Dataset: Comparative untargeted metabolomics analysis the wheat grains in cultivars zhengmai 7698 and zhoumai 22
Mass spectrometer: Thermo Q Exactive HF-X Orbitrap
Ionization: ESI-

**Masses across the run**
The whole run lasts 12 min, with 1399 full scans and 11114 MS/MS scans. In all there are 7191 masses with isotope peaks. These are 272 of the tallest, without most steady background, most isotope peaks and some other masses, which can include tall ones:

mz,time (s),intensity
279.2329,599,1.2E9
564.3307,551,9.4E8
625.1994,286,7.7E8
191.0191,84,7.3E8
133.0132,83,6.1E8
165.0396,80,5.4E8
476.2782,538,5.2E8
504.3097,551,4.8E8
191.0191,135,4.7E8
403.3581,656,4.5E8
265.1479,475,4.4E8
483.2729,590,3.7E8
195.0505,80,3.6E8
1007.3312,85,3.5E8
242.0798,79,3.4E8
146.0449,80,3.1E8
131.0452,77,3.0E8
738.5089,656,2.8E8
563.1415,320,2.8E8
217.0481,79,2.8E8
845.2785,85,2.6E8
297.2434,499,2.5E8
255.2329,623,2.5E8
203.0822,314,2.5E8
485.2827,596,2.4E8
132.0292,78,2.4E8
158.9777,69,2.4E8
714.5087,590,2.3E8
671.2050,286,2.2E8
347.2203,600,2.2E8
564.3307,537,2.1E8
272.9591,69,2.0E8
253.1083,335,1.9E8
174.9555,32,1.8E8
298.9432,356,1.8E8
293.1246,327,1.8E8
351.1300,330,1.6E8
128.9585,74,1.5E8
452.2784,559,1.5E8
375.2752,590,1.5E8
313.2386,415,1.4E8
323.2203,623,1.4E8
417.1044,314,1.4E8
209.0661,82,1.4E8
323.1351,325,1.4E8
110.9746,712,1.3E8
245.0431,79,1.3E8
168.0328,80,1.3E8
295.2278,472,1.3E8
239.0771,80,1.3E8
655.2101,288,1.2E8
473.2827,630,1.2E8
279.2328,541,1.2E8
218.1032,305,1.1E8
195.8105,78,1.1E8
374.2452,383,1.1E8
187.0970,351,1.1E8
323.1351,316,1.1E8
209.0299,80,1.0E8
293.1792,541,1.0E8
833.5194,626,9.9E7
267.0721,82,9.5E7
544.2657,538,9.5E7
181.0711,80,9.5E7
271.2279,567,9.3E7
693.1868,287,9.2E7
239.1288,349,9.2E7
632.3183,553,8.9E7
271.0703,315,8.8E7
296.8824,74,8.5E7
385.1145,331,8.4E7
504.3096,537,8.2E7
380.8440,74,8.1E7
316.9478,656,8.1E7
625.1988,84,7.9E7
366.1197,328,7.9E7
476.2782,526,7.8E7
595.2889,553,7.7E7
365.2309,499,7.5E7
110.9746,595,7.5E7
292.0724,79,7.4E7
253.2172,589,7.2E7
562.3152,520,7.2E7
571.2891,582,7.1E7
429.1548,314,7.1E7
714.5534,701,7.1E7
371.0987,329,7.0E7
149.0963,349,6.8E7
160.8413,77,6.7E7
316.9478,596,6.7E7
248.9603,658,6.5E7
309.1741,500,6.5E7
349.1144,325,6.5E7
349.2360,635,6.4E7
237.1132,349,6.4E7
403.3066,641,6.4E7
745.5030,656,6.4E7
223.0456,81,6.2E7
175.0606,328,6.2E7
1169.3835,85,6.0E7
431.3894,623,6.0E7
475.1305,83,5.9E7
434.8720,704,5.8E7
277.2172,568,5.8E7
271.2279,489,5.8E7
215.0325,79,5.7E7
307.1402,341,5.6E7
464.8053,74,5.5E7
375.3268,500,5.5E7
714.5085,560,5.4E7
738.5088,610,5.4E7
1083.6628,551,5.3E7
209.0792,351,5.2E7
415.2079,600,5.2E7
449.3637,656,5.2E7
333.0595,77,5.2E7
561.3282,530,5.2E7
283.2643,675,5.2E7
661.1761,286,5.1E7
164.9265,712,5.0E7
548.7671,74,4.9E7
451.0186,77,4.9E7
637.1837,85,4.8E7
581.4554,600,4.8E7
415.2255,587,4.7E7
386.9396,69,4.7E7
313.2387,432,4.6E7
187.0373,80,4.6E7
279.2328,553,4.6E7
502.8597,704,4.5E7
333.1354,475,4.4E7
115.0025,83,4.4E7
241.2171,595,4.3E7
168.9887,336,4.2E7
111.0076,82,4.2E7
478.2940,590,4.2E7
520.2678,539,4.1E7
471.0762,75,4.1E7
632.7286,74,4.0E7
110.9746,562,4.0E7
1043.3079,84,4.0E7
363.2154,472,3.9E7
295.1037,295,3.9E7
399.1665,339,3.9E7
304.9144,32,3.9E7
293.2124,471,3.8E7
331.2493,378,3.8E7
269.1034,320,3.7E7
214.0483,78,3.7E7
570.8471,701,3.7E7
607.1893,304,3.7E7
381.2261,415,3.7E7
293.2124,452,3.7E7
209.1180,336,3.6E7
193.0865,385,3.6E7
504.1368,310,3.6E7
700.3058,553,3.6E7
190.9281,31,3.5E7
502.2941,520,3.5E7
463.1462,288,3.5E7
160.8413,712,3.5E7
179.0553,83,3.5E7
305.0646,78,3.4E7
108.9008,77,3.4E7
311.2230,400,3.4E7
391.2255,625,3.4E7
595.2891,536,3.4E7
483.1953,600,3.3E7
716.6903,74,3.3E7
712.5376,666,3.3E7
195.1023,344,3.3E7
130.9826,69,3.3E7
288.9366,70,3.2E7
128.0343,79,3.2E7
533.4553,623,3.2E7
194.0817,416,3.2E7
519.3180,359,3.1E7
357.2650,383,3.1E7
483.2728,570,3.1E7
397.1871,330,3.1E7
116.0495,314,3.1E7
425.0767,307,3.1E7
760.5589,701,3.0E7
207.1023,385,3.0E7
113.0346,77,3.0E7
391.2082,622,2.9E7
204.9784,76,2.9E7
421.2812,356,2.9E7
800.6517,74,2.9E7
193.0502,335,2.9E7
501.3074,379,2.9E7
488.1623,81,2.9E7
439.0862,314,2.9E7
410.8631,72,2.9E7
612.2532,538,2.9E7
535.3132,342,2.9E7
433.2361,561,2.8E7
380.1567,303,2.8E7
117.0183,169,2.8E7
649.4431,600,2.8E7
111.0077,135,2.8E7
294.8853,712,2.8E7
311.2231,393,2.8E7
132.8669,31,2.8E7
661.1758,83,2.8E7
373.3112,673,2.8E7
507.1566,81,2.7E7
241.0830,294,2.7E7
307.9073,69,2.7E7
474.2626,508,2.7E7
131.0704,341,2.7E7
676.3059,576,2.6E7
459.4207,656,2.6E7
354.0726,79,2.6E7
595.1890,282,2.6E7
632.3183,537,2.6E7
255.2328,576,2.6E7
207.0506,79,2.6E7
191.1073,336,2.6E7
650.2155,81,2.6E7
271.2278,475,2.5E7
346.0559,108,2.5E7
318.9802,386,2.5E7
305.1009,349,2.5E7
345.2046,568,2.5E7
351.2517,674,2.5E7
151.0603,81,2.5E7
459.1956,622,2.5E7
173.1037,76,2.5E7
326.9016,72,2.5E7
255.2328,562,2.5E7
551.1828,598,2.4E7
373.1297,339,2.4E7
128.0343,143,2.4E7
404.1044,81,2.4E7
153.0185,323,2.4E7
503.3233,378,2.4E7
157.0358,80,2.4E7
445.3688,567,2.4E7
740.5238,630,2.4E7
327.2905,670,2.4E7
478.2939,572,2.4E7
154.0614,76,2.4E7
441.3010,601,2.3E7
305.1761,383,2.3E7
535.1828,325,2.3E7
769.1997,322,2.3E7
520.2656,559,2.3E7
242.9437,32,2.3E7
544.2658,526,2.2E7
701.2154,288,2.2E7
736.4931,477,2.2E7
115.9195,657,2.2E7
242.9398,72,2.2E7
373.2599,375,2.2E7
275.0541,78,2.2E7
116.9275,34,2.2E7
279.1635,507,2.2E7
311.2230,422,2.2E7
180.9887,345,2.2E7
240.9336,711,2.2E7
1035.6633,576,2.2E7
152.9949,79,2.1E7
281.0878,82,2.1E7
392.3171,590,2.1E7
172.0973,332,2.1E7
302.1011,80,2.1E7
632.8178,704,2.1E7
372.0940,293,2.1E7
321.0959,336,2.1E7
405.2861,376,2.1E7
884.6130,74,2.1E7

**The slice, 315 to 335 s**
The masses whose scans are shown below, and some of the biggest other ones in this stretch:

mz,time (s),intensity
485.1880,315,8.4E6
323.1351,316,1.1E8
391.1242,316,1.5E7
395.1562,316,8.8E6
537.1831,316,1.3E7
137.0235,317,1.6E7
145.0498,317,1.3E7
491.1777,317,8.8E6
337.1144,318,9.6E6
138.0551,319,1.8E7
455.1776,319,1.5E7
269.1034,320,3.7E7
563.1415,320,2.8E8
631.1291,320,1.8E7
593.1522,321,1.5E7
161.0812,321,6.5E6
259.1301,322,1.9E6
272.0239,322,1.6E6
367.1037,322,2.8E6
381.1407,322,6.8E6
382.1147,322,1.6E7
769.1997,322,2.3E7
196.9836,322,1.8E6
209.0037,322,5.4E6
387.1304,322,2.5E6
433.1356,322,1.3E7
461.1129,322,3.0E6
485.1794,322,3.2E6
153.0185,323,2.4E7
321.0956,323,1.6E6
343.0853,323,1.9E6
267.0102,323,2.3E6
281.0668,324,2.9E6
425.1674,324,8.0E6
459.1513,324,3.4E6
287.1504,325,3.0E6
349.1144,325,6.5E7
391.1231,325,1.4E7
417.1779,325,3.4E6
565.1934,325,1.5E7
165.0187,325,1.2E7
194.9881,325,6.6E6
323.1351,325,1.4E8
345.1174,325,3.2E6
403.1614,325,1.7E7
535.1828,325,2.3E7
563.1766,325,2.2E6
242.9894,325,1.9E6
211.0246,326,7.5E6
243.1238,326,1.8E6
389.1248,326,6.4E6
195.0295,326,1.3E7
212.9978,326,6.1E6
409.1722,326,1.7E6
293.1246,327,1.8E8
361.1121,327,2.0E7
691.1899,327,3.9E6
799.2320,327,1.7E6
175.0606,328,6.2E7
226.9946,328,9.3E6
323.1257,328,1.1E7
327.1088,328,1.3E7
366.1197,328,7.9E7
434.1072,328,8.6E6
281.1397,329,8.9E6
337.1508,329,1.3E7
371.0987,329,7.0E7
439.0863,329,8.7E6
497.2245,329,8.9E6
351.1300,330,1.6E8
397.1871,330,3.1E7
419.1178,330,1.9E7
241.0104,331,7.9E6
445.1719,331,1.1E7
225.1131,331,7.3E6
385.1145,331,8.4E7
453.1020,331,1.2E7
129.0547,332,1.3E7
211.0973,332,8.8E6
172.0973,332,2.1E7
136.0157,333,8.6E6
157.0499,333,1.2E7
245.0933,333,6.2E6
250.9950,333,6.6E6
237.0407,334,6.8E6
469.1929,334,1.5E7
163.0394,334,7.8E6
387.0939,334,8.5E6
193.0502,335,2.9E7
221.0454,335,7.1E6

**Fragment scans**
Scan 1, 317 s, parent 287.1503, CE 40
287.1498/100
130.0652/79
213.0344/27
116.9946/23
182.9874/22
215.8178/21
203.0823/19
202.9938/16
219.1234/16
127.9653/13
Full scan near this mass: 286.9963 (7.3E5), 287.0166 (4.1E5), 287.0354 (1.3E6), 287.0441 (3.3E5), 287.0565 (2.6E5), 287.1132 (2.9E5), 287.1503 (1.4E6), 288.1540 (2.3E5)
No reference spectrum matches. No confident formula. The spectrum may be mixed.

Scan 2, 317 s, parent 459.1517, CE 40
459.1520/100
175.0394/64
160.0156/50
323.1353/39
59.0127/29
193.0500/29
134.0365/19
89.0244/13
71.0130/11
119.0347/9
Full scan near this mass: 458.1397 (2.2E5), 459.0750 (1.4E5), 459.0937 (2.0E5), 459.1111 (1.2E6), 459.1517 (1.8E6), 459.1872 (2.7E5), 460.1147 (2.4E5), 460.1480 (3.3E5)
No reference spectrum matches. No confident formula.

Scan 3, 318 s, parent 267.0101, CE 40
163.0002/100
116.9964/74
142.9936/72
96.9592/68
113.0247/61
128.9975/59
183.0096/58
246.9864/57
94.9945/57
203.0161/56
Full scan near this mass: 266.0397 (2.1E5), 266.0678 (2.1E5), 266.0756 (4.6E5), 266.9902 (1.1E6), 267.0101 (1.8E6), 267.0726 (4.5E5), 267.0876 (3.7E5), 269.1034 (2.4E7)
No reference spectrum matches. No confident formula. The spectrum may be mixed.

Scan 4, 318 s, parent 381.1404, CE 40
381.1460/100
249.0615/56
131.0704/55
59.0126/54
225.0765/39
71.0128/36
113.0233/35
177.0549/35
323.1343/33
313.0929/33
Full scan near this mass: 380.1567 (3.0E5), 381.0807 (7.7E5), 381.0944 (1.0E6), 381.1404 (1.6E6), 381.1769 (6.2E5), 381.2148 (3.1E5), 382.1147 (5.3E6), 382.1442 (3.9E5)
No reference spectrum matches. No confident formula. The spectrum may be mixed.

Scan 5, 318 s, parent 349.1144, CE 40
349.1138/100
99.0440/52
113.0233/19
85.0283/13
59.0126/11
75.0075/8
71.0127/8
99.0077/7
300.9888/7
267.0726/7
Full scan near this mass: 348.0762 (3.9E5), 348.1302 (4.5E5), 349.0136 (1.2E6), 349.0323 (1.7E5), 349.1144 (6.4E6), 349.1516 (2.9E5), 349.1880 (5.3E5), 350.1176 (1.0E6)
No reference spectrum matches. Candidate ion formulas, none certain: C15H17N4O6-, score 0.16.

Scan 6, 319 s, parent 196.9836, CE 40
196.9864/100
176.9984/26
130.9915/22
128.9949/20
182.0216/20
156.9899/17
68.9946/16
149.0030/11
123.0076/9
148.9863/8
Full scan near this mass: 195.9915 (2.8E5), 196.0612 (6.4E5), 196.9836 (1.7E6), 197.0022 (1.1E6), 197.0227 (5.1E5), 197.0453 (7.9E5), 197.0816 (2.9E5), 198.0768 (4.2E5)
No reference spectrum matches. No confident formula. The spectrum may be mixed.

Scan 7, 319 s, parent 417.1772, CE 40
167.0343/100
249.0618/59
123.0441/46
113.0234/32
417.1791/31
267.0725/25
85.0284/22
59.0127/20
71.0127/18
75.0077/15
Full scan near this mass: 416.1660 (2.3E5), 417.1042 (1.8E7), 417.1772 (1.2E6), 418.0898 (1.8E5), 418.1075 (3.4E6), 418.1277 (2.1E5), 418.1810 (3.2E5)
Tentative composition C19H29O10-. This ion alone may not settle the call. Estimated probability 0.78. The spectrum may be mixed.
Assigned peaks:
  59.0127 = C2H3O2-
  71.0127 = C3H3O2-
  75.0077 = C2H3O3-
  85.0284 = C4H5O2-
  113.0234 = C5H5O3-
  123.0441 = C7H7O2-
  167.0343 = C8H7O4-

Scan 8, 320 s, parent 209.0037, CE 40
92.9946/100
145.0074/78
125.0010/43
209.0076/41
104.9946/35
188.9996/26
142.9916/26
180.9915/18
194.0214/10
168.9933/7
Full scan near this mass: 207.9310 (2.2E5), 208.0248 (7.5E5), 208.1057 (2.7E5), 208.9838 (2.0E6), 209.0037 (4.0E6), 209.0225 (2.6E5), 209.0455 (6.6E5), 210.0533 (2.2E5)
Tentative composition C5H3F6O2-. Estimated probability 0.52.
Assigned peaks:
  92.9946 = C3F3-
  104.9946 = C4F3-
  125.0010 = C4HF4- (loss of CH2F2O2)
  142.9916 = C4F5- (loss of CH3FO2)
  145.0074 = C4H2F5- (loss of CHFO2)

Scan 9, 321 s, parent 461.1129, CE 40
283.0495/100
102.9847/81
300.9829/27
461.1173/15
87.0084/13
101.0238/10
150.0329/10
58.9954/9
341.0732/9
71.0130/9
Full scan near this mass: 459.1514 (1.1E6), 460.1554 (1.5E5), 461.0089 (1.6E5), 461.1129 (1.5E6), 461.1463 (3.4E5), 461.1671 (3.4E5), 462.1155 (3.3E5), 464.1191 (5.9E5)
Tentative composition C19H25O11S-. This ion alone may not settle the call. Estimated probability 0.87.
Assigned peaks:
  58.9954 = C2H3S-
  71.0130 = C3H3O2-
  87.0084 = C3H3O3-
  101.0238 = C4H5O3-
  102.9847 = C3H3O2S-

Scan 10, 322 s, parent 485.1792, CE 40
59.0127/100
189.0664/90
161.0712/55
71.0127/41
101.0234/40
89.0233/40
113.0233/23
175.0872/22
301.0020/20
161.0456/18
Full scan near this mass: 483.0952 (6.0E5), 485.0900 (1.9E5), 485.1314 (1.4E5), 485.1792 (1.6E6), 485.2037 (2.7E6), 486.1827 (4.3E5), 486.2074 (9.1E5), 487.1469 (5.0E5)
Likely formula C21H30N2O11 ([M-H]-, ion C21H29N2O11-). Estimated probability 0.92.
Assigned peaks:
  59.0127 = C2H3O2-
  71.0127 = C3H3O2-
  89.0233 = C3H5O3-
  101.0234 = C4H5O3-
  113.0233 = C5H5O3-
  161.0712 = C9H9N2O-
  175.0872 = C10H11N2O-
  189.0664 = C10H9N2O2-

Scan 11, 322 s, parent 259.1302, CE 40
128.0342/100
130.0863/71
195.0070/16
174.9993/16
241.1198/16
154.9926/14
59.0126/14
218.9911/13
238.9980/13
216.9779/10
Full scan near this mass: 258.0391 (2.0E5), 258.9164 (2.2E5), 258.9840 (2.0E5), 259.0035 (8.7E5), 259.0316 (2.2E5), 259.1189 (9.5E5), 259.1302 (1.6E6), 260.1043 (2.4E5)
Composition C11H19N2O5-; not identified further. Estimated probability 0.99. Class: Carboxylic acids and derivatives.
Assigned peaks:
  59.0126 = C2H3O2-
  128.0342 = C5H6NO3-
  130.0863 = C6H12NO2-

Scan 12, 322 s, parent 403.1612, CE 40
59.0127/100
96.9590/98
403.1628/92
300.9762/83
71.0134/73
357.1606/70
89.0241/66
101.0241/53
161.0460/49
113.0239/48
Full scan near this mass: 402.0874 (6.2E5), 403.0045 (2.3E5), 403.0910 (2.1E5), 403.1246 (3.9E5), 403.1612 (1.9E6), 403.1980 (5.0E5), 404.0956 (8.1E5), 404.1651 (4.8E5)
Tentative composition C18H27O10-. The spectrum may be mixed.

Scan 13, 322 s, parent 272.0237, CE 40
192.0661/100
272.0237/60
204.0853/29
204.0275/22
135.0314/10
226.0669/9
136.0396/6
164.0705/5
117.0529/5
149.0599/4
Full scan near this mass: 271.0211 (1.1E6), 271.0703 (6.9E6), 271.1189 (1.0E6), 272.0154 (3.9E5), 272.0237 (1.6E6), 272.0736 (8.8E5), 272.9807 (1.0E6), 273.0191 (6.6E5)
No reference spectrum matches. Candidate ion formulas, none certain: C10H10NO6S-, score 0.46. Neutral losses: SO3 to 192.0661.

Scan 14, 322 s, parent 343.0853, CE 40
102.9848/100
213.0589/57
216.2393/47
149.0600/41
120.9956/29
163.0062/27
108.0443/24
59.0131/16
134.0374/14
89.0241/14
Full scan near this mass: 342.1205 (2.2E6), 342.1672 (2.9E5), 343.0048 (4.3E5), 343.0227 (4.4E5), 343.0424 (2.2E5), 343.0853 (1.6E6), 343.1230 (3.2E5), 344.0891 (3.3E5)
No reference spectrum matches. No confident formula. The spectrum may be mixed.

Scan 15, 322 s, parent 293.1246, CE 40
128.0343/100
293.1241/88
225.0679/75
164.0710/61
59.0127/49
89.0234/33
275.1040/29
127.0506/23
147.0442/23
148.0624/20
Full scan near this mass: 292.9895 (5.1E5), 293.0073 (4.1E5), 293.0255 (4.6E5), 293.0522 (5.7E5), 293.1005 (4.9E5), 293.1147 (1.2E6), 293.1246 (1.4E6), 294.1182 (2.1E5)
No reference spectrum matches. No confident formula. The spectrum may be mixed.

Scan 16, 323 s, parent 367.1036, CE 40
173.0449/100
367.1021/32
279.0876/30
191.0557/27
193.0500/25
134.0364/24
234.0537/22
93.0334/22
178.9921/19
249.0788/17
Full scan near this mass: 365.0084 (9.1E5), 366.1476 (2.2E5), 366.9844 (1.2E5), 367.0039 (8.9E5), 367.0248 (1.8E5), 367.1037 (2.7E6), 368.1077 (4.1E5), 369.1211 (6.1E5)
Composition C17H19O9-; not identified further. Estimated probability 1.00.
Assigned peaks:
  93.0334 = C6H5O-
  134.0364 = C8H6O2-•
  173.0449 = C7H9O5-
  193.0500 = C10H9O4-
  367.1021 = precursor

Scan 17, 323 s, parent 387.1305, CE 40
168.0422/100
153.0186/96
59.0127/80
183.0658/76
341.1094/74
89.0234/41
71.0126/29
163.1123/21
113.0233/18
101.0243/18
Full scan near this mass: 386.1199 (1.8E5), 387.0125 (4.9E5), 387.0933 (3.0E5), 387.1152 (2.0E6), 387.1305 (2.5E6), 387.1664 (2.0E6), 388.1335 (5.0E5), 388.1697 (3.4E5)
Likely formula C17H24O10 ([M-H]-, ion C17H23O10-). Estimated probability 0.93.
Assigned peaks:
  59.0127 = C2H3O2-
  71.0126 = C3H3O2-
  89.0234 = C3H5O3-
  101.0243 = C4H5O3-
  113.0233 = C5H5O3-
  153.0186 = C7H5O4-
  163.1123 = C11H15O-
  168.0422 = C8H8O4-•
  183.0658 = C9H11O4-

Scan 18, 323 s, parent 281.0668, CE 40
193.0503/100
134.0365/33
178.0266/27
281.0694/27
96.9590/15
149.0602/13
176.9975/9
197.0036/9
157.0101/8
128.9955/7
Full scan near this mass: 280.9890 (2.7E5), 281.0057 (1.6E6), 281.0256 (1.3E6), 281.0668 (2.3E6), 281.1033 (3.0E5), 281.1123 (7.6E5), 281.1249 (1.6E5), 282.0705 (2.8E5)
Composition C13H13O7-; not identified further. The spectrum may be mixed.

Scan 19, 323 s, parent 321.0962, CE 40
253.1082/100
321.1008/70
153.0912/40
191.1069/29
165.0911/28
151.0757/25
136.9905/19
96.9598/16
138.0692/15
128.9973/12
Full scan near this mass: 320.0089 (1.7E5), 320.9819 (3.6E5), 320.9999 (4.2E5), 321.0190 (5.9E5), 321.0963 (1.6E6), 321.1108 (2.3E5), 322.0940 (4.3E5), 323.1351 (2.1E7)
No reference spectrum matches. No confident formula. The spectrum may be mixed.

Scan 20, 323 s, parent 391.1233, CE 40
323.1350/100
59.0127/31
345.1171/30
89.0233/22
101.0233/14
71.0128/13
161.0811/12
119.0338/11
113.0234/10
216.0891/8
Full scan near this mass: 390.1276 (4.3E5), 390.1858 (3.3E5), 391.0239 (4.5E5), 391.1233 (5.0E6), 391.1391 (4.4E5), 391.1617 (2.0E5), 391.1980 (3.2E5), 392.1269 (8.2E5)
Composition C14H24NaO11-; not identified further. This ion alone may not settle the call.

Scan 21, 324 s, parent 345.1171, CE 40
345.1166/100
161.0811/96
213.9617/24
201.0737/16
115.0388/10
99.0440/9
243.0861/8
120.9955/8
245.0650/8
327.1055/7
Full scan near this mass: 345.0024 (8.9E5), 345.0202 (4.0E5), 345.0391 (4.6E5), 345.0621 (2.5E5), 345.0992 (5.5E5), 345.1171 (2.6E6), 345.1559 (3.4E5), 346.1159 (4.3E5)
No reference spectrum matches. No confident formula. The spectrum may be mixed.

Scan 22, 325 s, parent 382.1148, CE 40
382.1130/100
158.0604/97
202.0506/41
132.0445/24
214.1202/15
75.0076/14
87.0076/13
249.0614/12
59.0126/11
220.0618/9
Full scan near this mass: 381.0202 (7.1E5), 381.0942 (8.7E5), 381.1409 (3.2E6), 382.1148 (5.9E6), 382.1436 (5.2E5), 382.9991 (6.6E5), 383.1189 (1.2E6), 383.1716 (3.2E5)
Likely formula C17H21NO9 ([M-H]-, ion C17H20NO9-). Estimated probability 0.98.
Assigned peaks:
  59.0126 = C2H3O2-
  75.0076 = C2H3O3-
  87.0076 = C3H3O3-
  132.0445 = C8H6NO-
  158.0604 = C10H8NO-
  249.0614 = C12H11NO5-•
  382.1130 = precursor
Possible structures for C17H21NO9 [M-H]- (probability):
  O=C(O)C(Cc1c[nH]c2ccc(O)cc12)OC1OC(CO)C(O)C(O)C1O (in silico) (0.09)
  O=C(O)C(CC1C(=O)Nc2ccccc21)OC1OC(CO)C(O)C(O)C1O (in silico) (0.03)
  none of these (0.88)

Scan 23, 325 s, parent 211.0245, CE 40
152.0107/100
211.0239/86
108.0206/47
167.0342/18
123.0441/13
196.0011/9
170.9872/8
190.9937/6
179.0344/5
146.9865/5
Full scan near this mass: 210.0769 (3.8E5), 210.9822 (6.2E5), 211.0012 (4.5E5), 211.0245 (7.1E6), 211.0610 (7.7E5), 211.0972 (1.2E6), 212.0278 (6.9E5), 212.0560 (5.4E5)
Composition C9H7O6-; not identified further. Estimated probability 1.00. Class: Benzene and substituted derivatives.
Assigned peaks:
  108.0206 = C6H4O2-•
  123.0441 = C7H7O2- (loss of C2O4)
  152.0107 = C7H4O4-•
  167.0342 = C8H7O4- (loss of CO2)
  211.0239 = precursor

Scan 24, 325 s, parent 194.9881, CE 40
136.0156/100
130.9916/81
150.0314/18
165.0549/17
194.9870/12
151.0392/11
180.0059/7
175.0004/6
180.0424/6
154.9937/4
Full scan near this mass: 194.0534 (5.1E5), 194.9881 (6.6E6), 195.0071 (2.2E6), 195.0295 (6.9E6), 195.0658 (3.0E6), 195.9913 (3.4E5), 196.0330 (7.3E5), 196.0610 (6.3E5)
Tentative composition C7F5O-. This ion alone may not settle the call. The spectrum may be mixed.

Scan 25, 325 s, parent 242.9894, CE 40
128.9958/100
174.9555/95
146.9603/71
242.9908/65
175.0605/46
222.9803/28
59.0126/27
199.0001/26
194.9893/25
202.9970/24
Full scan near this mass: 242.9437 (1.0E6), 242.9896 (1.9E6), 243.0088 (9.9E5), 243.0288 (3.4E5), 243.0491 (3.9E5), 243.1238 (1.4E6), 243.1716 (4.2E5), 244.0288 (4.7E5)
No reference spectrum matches. No confident formula. The spectrum may be mixed.

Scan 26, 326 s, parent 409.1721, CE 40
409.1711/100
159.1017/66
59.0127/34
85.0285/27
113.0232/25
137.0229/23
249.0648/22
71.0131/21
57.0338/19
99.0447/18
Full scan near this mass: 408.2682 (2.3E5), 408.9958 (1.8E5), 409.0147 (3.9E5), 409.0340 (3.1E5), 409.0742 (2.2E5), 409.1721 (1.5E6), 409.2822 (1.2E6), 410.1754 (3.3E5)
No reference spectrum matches. Candidate ion formulas, none certain: C18H25N4O7-, score 0.13. The spectrum may be mixed.

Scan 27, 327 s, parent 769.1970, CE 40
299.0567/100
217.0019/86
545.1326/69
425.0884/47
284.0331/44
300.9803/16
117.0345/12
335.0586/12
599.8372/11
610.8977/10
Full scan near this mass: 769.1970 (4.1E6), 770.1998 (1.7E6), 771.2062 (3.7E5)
Composition C37H37O18-; not identified further. This scan alone may not settle the call.

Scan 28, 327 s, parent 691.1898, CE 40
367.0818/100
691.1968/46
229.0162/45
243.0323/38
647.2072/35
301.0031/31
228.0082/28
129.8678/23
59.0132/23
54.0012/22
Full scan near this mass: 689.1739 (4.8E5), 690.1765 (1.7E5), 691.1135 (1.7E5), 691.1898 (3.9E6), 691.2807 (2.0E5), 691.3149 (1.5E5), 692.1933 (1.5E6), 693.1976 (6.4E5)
Tentative composition C30H34F3O15-. This ion alone may not settle the call.

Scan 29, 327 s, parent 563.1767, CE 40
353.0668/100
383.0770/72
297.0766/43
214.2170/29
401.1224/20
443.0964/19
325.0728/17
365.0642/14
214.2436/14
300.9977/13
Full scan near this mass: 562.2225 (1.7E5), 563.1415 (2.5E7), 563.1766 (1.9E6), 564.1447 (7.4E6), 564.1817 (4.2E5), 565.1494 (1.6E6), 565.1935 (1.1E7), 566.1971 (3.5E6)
Tentative composition C27H31O13-. This ion alone may not settle the call. The spectrum may be mixed.

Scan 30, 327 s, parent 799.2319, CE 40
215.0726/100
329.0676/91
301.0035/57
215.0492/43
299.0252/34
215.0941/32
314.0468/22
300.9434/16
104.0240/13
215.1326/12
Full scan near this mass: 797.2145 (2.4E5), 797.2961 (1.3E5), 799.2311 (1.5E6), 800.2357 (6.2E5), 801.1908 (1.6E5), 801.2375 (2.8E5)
Tentative composition C35H43O21-. This scan alone may not settle the call.

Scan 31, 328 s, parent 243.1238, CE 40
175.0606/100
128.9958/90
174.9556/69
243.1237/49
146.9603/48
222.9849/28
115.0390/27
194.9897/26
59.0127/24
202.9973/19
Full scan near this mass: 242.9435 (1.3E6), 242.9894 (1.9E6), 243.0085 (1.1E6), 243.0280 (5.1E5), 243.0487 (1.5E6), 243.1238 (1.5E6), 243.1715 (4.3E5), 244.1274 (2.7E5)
Tentative composition C12H19O5-. This ion alone may not settle the call. Much of the strong signal is not assigned to this ion. The spectrum may be mixed.

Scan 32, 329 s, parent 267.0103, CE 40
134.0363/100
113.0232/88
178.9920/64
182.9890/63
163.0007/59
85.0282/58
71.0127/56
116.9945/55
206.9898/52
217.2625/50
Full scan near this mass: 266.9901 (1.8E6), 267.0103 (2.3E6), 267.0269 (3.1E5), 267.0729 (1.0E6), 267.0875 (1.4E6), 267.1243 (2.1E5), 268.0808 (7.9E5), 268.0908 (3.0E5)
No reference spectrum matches. No confident formula. The spectrum may be mixed.

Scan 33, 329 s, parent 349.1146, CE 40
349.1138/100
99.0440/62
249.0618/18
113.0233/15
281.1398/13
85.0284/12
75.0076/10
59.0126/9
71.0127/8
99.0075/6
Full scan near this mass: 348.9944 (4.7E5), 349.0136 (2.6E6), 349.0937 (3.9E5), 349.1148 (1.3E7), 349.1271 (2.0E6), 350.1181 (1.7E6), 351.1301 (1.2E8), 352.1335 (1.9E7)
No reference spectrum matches. Candidate ion formulas, none certain: C15H25O5S2-, score 0.34.

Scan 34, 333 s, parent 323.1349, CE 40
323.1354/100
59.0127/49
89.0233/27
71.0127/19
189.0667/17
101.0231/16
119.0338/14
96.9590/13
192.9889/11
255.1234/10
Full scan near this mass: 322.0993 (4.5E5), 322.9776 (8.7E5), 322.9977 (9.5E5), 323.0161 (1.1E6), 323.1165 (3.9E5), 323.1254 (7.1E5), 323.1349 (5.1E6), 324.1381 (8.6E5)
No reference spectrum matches. No confident formula.

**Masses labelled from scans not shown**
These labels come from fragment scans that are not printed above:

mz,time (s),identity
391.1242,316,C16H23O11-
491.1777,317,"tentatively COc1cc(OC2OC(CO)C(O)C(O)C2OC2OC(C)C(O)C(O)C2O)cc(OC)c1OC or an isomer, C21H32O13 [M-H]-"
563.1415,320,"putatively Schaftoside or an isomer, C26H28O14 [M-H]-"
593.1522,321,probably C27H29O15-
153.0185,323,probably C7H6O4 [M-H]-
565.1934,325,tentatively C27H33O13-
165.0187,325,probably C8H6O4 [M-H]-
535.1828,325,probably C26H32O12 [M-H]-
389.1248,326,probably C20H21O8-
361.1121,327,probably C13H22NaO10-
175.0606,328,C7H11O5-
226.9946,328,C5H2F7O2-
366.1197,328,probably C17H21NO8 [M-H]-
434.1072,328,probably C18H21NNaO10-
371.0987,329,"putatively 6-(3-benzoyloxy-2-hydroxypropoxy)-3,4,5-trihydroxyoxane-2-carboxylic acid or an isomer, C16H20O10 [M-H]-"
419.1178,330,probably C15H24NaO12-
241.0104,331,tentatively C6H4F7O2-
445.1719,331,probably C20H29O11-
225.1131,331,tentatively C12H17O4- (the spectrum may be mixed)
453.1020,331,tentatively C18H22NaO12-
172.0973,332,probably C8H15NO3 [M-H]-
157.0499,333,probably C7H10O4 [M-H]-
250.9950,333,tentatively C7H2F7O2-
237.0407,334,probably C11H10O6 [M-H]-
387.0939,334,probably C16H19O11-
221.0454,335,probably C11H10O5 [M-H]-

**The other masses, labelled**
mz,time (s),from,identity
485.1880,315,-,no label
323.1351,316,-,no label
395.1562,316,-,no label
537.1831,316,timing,probably [M+HCOO]- of the molecule that gives 491.1777 (C21H32O13)
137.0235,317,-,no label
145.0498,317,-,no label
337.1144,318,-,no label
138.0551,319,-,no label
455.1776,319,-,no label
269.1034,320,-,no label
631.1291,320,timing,probably [M-H+HCOONa]- of the molecule that gives 563.1415 (putatively Schaftoside or an isomer)
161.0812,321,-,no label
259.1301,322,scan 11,C11H19N2O5-
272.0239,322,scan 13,no label
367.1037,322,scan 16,C17H19O9-
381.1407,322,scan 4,no label
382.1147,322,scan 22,probably C17H21NO9 [M-H]-
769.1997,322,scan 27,probably C37H37O18-
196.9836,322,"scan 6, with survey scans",probably an isotope peak of 194.9881
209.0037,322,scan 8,tentatively C5H3F6O2-
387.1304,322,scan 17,probably C17H24O10 [M-H]-
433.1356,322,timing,probably [M+HCOO]- of the molecule that gives 387.1304 (C17H24O10)
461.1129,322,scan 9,tentatively C19H25O11S-
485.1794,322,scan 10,probably C21H30N2O11 [M-H]-
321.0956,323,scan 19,no label
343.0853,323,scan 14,no label
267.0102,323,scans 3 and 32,no label
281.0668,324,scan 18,probably C13H13O7- (the spectrum may be mixed)
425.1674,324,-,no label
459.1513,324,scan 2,no label
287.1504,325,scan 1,no label
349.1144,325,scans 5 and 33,no label
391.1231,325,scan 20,probably C14H24NaO11-
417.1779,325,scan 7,tentatively C19H29O10- (the spectrum may be mixed)
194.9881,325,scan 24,tentatively C7F5O- (the spectrum may be mixed)
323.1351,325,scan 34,no label
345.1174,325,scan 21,no label
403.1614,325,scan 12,tentatively C18H27O10- (the spectrum may be mixed)
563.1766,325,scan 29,tentatively C27H31O13- (the spectrum may be mixed)
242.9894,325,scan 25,no label
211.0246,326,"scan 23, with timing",probably [M+HCOO]- of the molecule that gives 165.0187 (C8H6O4)
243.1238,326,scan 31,tentatively C12H19O5- (the spectrum may be mixed)
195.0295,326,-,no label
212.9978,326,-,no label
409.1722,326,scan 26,no label
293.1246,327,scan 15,no label
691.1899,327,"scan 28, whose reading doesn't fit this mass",no label
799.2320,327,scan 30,tentatively C35H43O21-
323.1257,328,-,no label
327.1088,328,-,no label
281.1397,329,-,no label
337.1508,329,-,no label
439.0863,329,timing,probably [M-H+HCOONa]- of the molecule that gives 371.0987 (C16H20O10)
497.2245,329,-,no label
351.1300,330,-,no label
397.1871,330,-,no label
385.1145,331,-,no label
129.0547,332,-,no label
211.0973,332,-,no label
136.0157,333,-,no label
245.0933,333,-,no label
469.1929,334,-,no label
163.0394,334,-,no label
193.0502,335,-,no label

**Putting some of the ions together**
- At 317 s, 2 masses probably come from one molecule, tentatively COc1cc(OC2OC(CO)C(O)C(O)C2OC2OC(C)C(O)C(O)C2O)cc(OC)c1OC or an isomer (C21H32O13): 491.1777 [M-H]- and 537.1831 [M+HCOO]-.
- At 320 s, 2 masses probably come from one molecule, putatively Schaftoside or an isomer (C26H28O14): 563.1415 [M-H]- and 631.1291 [M-H+HCOONa]-.
- At 322 s, 2 masses probably come from one molecule, C17H24O10: 387.1304 [M-H]- and 433.1356 [M+HCOO]-.
- At 325 s, 2 masses probably come from one molecule, C8H6O4: 165.0187 [M-H]- and 211.0246 [M+HCOO]-.
- At 329 s, 2 masses probably come from one molecule, putatively 6-(3-benzoyloxy-2-hydroxypropoxy)-3,4,5-trihydroxyoxane-2-carboxylic acid or an isomer (C16H20O10): 371.0987 [M-H]- and 439.0863 [M-H+HCOONa]-.